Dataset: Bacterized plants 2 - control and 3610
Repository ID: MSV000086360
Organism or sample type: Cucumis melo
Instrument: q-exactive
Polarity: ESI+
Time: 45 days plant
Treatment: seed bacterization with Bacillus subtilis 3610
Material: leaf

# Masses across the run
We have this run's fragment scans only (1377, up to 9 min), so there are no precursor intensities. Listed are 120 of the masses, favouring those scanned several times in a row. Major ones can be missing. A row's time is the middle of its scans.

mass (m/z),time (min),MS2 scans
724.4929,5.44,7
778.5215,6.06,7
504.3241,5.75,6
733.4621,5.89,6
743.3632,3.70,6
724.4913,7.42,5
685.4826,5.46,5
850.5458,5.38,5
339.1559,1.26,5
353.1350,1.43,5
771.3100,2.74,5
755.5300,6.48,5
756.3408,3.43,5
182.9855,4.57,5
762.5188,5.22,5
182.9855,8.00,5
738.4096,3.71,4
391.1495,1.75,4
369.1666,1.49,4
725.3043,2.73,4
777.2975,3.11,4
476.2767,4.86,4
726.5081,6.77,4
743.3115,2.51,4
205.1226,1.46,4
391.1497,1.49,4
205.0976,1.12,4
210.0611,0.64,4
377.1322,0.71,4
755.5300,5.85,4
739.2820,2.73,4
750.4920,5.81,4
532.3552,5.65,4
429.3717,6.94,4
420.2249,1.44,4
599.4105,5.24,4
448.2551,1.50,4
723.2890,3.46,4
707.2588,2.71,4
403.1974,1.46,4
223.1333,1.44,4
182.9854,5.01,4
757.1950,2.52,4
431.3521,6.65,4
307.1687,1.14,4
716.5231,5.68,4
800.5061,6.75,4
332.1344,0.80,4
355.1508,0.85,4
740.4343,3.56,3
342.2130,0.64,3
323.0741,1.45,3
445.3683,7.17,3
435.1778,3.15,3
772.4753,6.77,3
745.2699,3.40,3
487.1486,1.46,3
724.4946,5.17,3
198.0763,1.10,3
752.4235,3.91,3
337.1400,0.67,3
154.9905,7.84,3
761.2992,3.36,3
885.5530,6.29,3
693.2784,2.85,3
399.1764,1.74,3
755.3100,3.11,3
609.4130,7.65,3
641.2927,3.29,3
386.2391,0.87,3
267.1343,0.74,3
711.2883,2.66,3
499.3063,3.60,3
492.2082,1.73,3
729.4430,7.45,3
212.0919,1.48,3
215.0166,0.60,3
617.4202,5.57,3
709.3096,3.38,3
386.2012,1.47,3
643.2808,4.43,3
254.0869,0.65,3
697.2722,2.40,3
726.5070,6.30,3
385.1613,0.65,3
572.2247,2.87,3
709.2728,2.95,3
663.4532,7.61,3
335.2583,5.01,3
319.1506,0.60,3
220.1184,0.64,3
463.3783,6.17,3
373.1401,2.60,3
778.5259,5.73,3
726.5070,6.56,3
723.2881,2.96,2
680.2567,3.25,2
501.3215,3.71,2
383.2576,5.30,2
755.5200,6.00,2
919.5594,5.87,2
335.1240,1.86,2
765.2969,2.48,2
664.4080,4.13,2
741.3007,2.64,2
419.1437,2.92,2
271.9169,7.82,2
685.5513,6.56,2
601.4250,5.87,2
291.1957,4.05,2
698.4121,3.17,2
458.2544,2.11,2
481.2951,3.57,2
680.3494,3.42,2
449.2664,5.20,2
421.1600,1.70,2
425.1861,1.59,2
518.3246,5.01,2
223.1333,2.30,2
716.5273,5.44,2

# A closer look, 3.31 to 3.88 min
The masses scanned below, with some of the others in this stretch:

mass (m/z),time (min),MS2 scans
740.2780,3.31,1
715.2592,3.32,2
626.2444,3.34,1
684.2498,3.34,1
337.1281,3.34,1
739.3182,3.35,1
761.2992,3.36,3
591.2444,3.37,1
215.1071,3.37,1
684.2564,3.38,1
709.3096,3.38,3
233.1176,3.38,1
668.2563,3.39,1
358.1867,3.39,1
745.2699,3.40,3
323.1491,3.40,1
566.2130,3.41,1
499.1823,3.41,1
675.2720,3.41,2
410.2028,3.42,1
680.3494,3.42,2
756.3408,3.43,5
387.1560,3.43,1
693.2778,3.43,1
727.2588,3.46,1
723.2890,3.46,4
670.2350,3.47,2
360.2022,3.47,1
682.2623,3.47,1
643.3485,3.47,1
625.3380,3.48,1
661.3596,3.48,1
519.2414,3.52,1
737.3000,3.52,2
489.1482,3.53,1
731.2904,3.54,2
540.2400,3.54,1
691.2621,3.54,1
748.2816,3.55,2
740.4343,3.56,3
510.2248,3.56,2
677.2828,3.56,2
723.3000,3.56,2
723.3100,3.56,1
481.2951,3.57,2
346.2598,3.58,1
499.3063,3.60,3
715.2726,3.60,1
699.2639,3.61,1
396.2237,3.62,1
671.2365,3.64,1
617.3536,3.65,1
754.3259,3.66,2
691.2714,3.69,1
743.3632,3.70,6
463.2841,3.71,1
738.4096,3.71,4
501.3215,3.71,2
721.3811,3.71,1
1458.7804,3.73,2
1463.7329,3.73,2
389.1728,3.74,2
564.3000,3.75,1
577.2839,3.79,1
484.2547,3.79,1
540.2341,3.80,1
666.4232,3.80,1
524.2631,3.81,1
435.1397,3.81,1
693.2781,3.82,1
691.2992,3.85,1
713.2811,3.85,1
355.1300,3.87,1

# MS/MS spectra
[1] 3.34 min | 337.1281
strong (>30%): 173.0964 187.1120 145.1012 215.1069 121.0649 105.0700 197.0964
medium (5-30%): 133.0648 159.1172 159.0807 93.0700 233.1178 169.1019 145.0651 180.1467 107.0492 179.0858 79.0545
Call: The ion is C17H21O7+.

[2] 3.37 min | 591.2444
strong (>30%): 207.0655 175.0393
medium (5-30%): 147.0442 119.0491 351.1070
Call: The ion is C30H39O12+.

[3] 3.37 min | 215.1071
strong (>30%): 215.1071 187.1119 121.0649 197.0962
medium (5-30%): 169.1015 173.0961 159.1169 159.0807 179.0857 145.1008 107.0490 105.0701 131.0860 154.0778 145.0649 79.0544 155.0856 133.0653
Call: The ion is C14H15O2+.

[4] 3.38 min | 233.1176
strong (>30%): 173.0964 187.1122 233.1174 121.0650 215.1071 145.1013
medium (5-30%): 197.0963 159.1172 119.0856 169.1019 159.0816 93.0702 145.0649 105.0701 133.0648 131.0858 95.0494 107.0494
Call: The ion is C14H17O3+.

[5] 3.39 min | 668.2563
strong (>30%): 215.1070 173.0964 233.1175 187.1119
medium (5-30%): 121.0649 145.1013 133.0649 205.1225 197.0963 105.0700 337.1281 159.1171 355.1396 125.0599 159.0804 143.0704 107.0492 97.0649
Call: C31H42NO15+; most likely C31H38O15 as [M+NH4]+. No structure assigned.

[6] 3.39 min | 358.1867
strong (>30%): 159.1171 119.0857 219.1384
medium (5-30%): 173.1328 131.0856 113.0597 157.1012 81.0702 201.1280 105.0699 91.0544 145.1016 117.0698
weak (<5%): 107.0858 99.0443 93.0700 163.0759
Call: C17H28NO7+; most likely C17H24O7 as [M+NH4]+. No structure assigned.

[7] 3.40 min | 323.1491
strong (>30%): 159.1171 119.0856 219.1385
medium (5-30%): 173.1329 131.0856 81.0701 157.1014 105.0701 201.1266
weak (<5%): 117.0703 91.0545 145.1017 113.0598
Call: Appears at about the same time as scan 6, and the two masses fit one molecule, C17H24O7, as [M+NH4]+ there and [M+H-H2O]+ here. So this ion is probably C17H23O6+.

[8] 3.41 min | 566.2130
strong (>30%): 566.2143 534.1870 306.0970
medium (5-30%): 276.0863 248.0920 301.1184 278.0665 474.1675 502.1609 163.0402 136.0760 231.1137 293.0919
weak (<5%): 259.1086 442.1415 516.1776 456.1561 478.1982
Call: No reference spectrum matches. No confident formula. Neutral losses: CH4O to 534.1870. By mass alone: 136.0760 C8H10NO+.

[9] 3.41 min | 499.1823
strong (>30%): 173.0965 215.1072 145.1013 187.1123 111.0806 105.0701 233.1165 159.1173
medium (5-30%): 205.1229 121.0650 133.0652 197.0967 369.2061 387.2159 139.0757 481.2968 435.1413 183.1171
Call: Tentative composition C23H31O12+.

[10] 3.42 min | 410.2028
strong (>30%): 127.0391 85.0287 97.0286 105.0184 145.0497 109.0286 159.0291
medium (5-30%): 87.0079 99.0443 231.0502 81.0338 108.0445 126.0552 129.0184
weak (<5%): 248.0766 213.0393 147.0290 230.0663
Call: C17H32NO10+; most likely C17H28O10 as [M+NH4]+. No structure assigned.
Candidates for C17H28O10 [M+NH4]+, with the chance of each: 19% CCCCCCCC(=O)OC1OC(COC(=O)CC(=O)O)C(O)C(O)C1O (in silico); 81% something else

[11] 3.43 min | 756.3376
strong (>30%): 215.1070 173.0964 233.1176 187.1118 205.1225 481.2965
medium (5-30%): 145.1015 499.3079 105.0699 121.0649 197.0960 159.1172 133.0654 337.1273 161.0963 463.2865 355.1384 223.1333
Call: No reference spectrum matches. Formula candidates: C43H50NO11+, score 0.10. By mass alone: 159.1172 C12H15+, 145.1015 C11H13+, 121.0649 C8H9O+, 105.0699 C8H9+.

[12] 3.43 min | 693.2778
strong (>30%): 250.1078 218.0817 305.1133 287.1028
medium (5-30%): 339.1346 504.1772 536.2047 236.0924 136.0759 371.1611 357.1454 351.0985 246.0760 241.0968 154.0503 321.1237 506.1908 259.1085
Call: The ion is C35H41N4O11+. Another ion of the same compound would help confirm this.

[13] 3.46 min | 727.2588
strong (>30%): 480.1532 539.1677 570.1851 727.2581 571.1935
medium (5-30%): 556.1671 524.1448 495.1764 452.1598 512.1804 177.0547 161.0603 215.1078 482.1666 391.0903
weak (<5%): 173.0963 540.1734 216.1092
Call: Tentative composition C36H40N4NaO11+. Another ion of the same compound would help confirm this.

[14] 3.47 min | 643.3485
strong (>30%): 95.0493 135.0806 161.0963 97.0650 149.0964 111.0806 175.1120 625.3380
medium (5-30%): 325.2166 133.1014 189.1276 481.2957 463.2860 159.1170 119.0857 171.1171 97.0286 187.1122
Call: The ion is C36H51O10+. Likely class: Steroids and steroid derivatives.

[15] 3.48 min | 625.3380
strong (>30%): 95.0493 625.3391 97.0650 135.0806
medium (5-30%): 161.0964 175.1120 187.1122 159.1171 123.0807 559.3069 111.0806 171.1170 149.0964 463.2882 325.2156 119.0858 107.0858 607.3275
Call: The ion is C36H49O9+.

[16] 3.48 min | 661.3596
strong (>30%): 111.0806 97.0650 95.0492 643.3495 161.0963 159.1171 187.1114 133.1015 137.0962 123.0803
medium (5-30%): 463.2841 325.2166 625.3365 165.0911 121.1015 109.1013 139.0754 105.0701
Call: C36H53O11+; most likely C36H52O11 as [M+H]+. No structure assigned. Likely class: Steroids and steroid derivatives.

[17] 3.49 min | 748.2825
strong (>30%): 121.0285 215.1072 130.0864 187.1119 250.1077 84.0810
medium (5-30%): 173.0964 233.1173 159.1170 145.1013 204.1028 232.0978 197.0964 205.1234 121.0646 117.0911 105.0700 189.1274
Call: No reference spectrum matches. Formula candidates: C36H46NO16+, score 0.74. By mass alone: 159.1170 C12H15+, 145.1013 C11H13+, 130.0864 C6H12NO2+, 121.0646 C8H9O+, 84.0810 C5H10N+.

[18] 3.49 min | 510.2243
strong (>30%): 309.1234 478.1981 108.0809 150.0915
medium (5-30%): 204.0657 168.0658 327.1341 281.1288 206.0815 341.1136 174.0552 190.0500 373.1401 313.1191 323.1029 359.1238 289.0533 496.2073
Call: Tentative composition C27H32N3O7+.

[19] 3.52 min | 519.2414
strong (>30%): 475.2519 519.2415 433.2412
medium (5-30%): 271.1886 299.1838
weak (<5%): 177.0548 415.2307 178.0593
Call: C22H40NaO12+; most likely C22H40O12 as [M+Na]+. No structure assigned.

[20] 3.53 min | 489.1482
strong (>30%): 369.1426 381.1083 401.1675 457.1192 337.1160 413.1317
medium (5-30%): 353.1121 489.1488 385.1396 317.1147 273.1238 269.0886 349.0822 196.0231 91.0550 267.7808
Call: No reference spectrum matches. No confident formula.

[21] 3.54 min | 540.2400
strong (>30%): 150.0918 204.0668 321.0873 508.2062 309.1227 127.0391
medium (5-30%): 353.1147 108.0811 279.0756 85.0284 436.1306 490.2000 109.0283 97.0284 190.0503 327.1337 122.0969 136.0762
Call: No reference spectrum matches. No confident formula. By mass alone: 150.0918 C9H12NO+, 127.0391 C6H7O3+, 109.0283 C6H5O2+, 108.0811 C7H10N+, 85.0284 C4H5O2+.

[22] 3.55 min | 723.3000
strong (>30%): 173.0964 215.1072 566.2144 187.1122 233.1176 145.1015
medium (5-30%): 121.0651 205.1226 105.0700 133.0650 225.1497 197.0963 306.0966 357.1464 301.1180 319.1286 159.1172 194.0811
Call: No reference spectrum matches. No confident formula. By mass alone: 159.1172 C12H15+, 145.1015 C11H13+, 121.0651 C8H9O+, 105.0700 C8H9+.

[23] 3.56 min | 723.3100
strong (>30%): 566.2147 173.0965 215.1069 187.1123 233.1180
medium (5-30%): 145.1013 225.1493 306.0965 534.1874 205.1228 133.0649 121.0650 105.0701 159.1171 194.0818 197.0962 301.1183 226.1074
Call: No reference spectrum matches. No confident formula. By mass alone: 159.1171 C12H15+, 145.1013 C11H13+, 121.0650 C8H9O+, 105.0701 C8H9+.

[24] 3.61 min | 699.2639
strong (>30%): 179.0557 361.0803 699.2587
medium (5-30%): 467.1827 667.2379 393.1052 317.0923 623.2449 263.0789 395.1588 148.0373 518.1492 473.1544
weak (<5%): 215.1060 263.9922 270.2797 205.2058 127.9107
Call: Tentative composition C35H40N4NaO10+. Another ion of the same compound would help confirm this.

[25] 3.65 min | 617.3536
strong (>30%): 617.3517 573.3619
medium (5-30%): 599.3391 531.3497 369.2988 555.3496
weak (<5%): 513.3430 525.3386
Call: C29H54NaO12+; most likely C29H54O12 as [M+Na]+. No structure assigned.

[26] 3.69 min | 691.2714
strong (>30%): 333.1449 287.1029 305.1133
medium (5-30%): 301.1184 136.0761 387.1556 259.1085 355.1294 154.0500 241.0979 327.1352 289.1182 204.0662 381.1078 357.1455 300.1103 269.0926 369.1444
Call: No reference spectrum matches. Formula candidates: C33H43N2O14+, score 0.28. By mass alone: 154.0500 C7H8NO3+, 136.0761 C8H10NO+.

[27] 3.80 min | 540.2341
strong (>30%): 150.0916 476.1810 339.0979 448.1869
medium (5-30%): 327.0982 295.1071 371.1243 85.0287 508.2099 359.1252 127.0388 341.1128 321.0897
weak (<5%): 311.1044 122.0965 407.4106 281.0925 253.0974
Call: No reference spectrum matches. Formula candidates: C24H40NNaO9P+, score 0.27. By mass alone: 150.0916 C9H12NO+, 127.0388 C6H7O3+, 85.0287 C4H5O2+.

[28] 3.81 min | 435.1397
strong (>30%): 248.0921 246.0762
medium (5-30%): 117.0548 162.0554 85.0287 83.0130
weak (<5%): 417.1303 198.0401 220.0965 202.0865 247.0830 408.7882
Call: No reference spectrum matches. Formula candidates: C20H23N2O9+, score 0.57. The first would be C20H22N2O9 as [M+H]+. By mass alone: 117.0548 C5H9O3+, 85.0287 C4H5O2+, 83.0130 C4H3O2+.

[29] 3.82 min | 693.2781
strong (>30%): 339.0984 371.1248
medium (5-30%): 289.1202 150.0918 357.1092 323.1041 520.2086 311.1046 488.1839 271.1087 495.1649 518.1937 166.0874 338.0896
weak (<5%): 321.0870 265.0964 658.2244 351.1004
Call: Tentative composition C35H41N4O11+. Another ion of the same compound would help confirm this.

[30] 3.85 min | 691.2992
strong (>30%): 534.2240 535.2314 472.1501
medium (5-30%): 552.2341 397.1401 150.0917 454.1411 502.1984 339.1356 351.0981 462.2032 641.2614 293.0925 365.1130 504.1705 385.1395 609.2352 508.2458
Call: Tentative composition C36H43N4O10+.

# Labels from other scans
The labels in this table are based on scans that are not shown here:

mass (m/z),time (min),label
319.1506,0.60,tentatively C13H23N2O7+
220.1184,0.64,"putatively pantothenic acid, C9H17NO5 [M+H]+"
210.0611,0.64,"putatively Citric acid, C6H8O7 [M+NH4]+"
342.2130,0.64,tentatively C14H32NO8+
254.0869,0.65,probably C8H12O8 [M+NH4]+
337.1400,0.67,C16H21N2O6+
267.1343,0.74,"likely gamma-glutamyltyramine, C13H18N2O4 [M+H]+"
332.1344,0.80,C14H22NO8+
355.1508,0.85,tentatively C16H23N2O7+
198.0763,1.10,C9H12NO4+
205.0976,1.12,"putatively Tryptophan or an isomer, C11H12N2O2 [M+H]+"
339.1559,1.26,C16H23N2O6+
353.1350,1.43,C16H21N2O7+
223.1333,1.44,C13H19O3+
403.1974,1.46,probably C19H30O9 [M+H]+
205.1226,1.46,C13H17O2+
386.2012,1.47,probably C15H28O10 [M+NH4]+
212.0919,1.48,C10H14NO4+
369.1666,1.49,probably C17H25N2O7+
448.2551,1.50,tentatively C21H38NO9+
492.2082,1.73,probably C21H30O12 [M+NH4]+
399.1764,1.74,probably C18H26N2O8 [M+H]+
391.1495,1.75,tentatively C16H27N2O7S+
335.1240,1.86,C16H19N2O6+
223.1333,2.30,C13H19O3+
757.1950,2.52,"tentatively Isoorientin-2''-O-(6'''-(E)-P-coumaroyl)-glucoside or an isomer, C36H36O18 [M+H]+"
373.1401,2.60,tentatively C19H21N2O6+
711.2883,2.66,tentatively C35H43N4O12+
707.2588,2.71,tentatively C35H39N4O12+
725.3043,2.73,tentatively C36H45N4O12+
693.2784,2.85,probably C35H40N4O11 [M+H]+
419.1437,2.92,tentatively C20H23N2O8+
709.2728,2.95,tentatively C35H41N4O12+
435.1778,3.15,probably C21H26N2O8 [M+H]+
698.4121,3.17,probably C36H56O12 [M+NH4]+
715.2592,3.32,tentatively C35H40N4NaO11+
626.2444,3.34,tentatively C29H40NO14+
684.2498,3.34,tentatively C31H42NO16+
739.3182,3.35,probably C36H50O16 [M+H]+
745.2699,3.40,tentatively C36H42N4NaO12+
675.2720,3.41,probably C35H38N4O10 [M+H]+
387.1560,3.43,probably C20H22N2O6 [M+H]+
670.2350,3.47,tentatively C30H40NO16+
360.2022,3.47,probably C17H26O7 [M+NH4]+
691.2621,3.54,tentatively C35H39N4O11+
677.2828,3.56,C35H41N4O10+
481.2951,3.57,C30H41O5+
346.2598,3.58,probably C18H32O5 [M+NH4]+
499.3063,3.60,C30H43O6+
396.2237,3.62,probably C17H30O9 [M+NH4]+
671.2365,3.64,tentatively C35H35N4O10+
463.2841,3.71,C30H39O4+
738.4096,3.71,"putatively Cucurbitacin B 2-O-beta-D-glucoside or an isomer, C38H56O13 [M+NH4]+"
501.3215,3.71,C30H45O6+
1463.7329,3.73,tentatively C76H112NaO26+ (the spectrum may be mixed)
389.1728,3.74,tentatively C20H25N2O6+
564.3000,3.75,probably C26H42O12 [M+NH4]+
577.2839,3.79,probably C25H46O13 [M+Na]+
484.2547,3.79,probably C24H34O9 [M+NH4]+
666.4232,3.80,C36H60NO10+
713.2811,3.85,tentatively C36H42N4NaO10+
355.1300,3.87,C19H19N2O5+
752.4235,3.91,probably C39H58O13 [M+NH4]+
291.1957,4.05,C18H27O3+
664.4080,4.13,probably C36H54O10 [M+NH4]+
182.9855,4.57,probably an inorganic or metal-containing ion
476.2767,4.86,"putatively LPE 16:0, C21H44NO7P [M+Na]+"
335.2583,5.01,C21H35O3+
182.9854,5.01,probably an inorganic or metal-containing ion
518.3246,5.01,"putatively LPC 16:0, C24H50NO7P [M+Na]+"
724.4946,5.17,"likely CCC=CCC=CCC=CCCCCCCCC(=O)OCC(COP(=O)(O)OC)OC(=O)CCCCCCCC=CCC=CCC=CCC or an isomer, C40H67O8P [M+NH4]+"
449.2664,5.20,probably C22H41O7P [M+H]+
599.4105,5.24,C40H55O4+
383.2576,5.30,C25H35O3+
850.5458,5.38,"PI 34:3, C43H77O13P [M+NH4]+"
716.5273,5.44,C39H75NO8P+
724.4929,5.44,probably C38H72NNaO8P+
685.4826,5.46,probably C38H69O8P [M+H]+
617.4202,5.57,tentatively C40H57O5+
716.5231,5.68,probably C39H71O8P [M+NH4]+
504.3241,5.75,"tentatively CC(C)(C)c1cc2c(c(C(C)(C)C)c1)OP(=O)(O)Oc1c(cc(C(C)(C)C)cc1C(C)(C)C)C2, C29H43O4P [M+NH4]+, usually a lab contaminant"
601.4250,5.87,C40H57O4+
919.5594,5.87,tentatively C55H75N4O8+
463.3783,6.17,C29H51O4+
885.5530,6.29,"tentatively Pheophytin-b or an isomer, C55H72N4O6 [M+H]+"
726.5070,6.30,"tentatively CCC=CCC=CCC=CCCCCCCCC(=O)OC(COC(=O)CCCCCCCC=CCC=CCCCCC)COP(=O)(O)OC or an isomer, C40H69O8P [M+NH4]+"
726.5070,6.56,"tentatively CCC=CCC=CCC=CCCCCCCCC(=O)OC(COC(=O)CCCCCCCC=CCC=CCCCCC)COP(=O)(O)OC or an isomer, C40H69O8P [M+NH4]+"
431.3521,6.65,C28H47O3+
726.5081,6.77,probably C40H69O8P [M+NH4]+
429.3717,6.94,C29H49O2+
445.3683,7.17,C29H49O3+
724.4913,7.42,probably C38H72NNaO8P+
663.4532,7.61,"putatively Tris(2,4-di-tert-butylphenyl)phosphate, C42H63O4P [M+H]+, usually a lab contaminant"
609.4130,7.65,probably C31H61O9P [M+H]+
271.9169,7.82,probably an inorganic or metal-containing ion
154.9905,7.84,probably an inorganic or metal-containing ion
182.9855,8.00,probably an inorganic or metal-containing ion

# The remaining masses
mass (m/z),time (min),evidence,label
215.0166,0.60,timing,probably [M+Na]+ of the molecule that gives 210.0611 (putatively Citric acid)
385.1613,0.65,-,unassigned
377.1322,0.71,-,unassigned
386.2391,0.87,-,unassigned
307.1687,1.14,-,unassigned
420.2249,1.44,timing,probably [M+NH4]+ of the molecule that gives 403.1974 (C19H30O9)
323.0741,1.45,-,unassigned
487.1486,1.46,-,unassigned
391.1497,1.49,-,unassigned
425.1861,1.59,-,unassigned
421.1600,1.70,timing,probably [M+Na]+ of the molecule that gives 399.1764 (C18H26N2O8)
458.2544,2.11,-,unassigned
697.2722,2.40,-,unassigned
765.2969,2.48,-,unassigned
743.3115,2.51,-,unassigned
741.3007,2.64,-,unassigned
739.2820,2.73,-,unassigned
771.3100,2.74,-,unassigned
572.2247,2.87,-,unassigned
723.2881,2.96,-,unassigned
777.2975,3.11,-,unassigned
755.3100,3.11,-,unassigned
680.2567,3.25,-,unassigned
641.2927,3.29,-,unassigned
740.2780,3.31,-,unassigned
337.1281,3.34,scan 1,C17H21O7+
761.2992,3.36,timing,probably [M+Na]+ of the molecule that gives 739.3182 (C36H50O16)
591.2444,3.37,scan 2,C30H39O12+
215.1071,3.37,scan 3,C14H15O2+
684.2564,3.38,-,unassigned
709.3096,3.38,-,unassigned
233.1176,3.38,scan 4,C14H17O3+
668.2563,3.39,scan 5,probably C31H38O15 [M+NH4]+
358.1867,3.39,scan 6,probably C17H24O7 [M+NH4]+
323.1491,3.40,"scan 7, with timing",probably [M+H-H2O]+ of the molecule that gives 358.1867 (C17H24O7)
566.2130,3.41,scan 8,unassigned
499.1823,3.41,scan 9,tentatively C23H31O12+
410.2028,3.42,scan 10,probably C17H28O10 [M+NH4]+
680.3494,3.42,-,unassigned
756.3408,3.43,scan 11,unassigned
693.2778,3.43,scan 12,probably C35H41N4O11+
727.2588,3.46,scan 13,tentatively C36H40N4NaO11+
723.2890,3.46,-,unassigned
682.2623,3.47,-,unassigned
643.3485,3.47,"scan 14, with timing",probably [M+H-H2O]+ of the molecule that gives 661.3596 (C36H52O11)
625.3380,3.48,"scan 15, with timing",probably [M+H-2H2O]+ of the molecule that gives 661.3596 (C36H52O11)
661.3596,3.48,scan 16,probably C36H52O11 [M+H]+
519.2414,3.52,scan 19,probably C22H40O12 [M+Na]+
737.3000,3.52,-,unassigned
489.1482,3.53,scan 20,unassigned
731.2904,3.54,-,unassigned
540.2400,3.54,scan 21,unassigned
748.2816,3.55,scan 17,unassigned
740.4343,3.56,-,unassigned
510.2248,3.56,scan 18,tentatively C27H32N3O7+
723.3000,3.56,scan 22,unassigned
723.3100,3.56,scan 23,unassigned
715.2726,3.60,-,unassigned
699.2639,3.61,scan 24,tentatively C35H40N4NaO10+
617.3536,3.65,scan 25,probably C29H54O12 [M+Na]+
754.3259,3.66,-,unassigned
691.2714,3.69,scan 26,unassigned
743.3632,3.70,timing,probably [M+Na]+ of the molecule that gives 738.4096 (putatively Cucurbitacin B 2-O-beta-D-glucoside or an isomer)
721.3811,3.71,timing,probably [M+H]+ of the molecule that gives 738.4096 (putatively Cucurbitacin B 2-O-beta-D-glucoside or an isomer)
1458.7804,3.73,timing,probably [2M+NH4]+ of the molecule that gives 738.4096 (putatively Cucurbitacin B 2-O-beta-D-glucoside or an isomer)
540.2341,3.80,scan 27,unassigned
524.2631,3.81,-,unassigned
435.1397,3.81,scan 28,unassigned
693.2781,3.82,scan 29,tentatively C35H41N4O11+
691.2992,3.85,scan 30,tentatively C36H43N4O10+
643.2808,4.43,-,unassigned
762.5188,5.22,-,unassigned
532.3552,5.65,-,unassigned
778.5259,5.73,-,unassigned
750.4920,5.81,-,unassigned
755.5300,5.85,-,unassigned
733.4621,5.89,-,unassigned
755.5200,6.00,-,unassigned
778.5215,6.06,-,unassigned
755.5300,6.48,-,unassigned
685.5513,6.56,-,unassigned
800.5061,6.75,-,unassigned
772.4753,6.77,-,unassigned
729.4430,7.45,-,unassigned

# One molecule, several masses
- At 0.64 min, 2 masses probably come from one molecule, putatively Citric acid (C6H8O7): 210.0611 [M+NH4]+ and 215.0166 [M+Na]+.
- At 1.46 min, 2 masses probably come from one molecule, C19H30O9: 403.1974 [M+H]+ and 420.2249 [M+NH4]+.
- At 1.74 min, 2 masses probably come from one molecule, C18H26N2O8: 399.1764 [M+H]+ and 421.1600 [M+Na]+.
- At 3.35 min, 2 masses probably come from one molecule, C36H50O16: 739.3182 [M+H]+ and 761.2992 [M+Na]+.
- At 3.39 min, 2 masses probably come from one molecule, C17H24O7: 358.1867 [M+NH4]+ and 323.1491 [M+H-H2O]+.
- At 3.48 min, 3 masses probably come from one molecule, C36H52O11: 661.3596 [M+H]+, 643.3485 [M+H-H2O]+ and 625.3380 [M+H-2H2O]+.
- At 3.71 min, 4 masses probably come from one molecule, putatively Cucurbitacin B 2-O-beta-D-glucoside or an isomer (C38H56O13): 738.4096 [M+NH4]+, 721.3811 [M+H]+, 743.3632 [M+Na]+ and 1458.7804 [2M+NH4]+.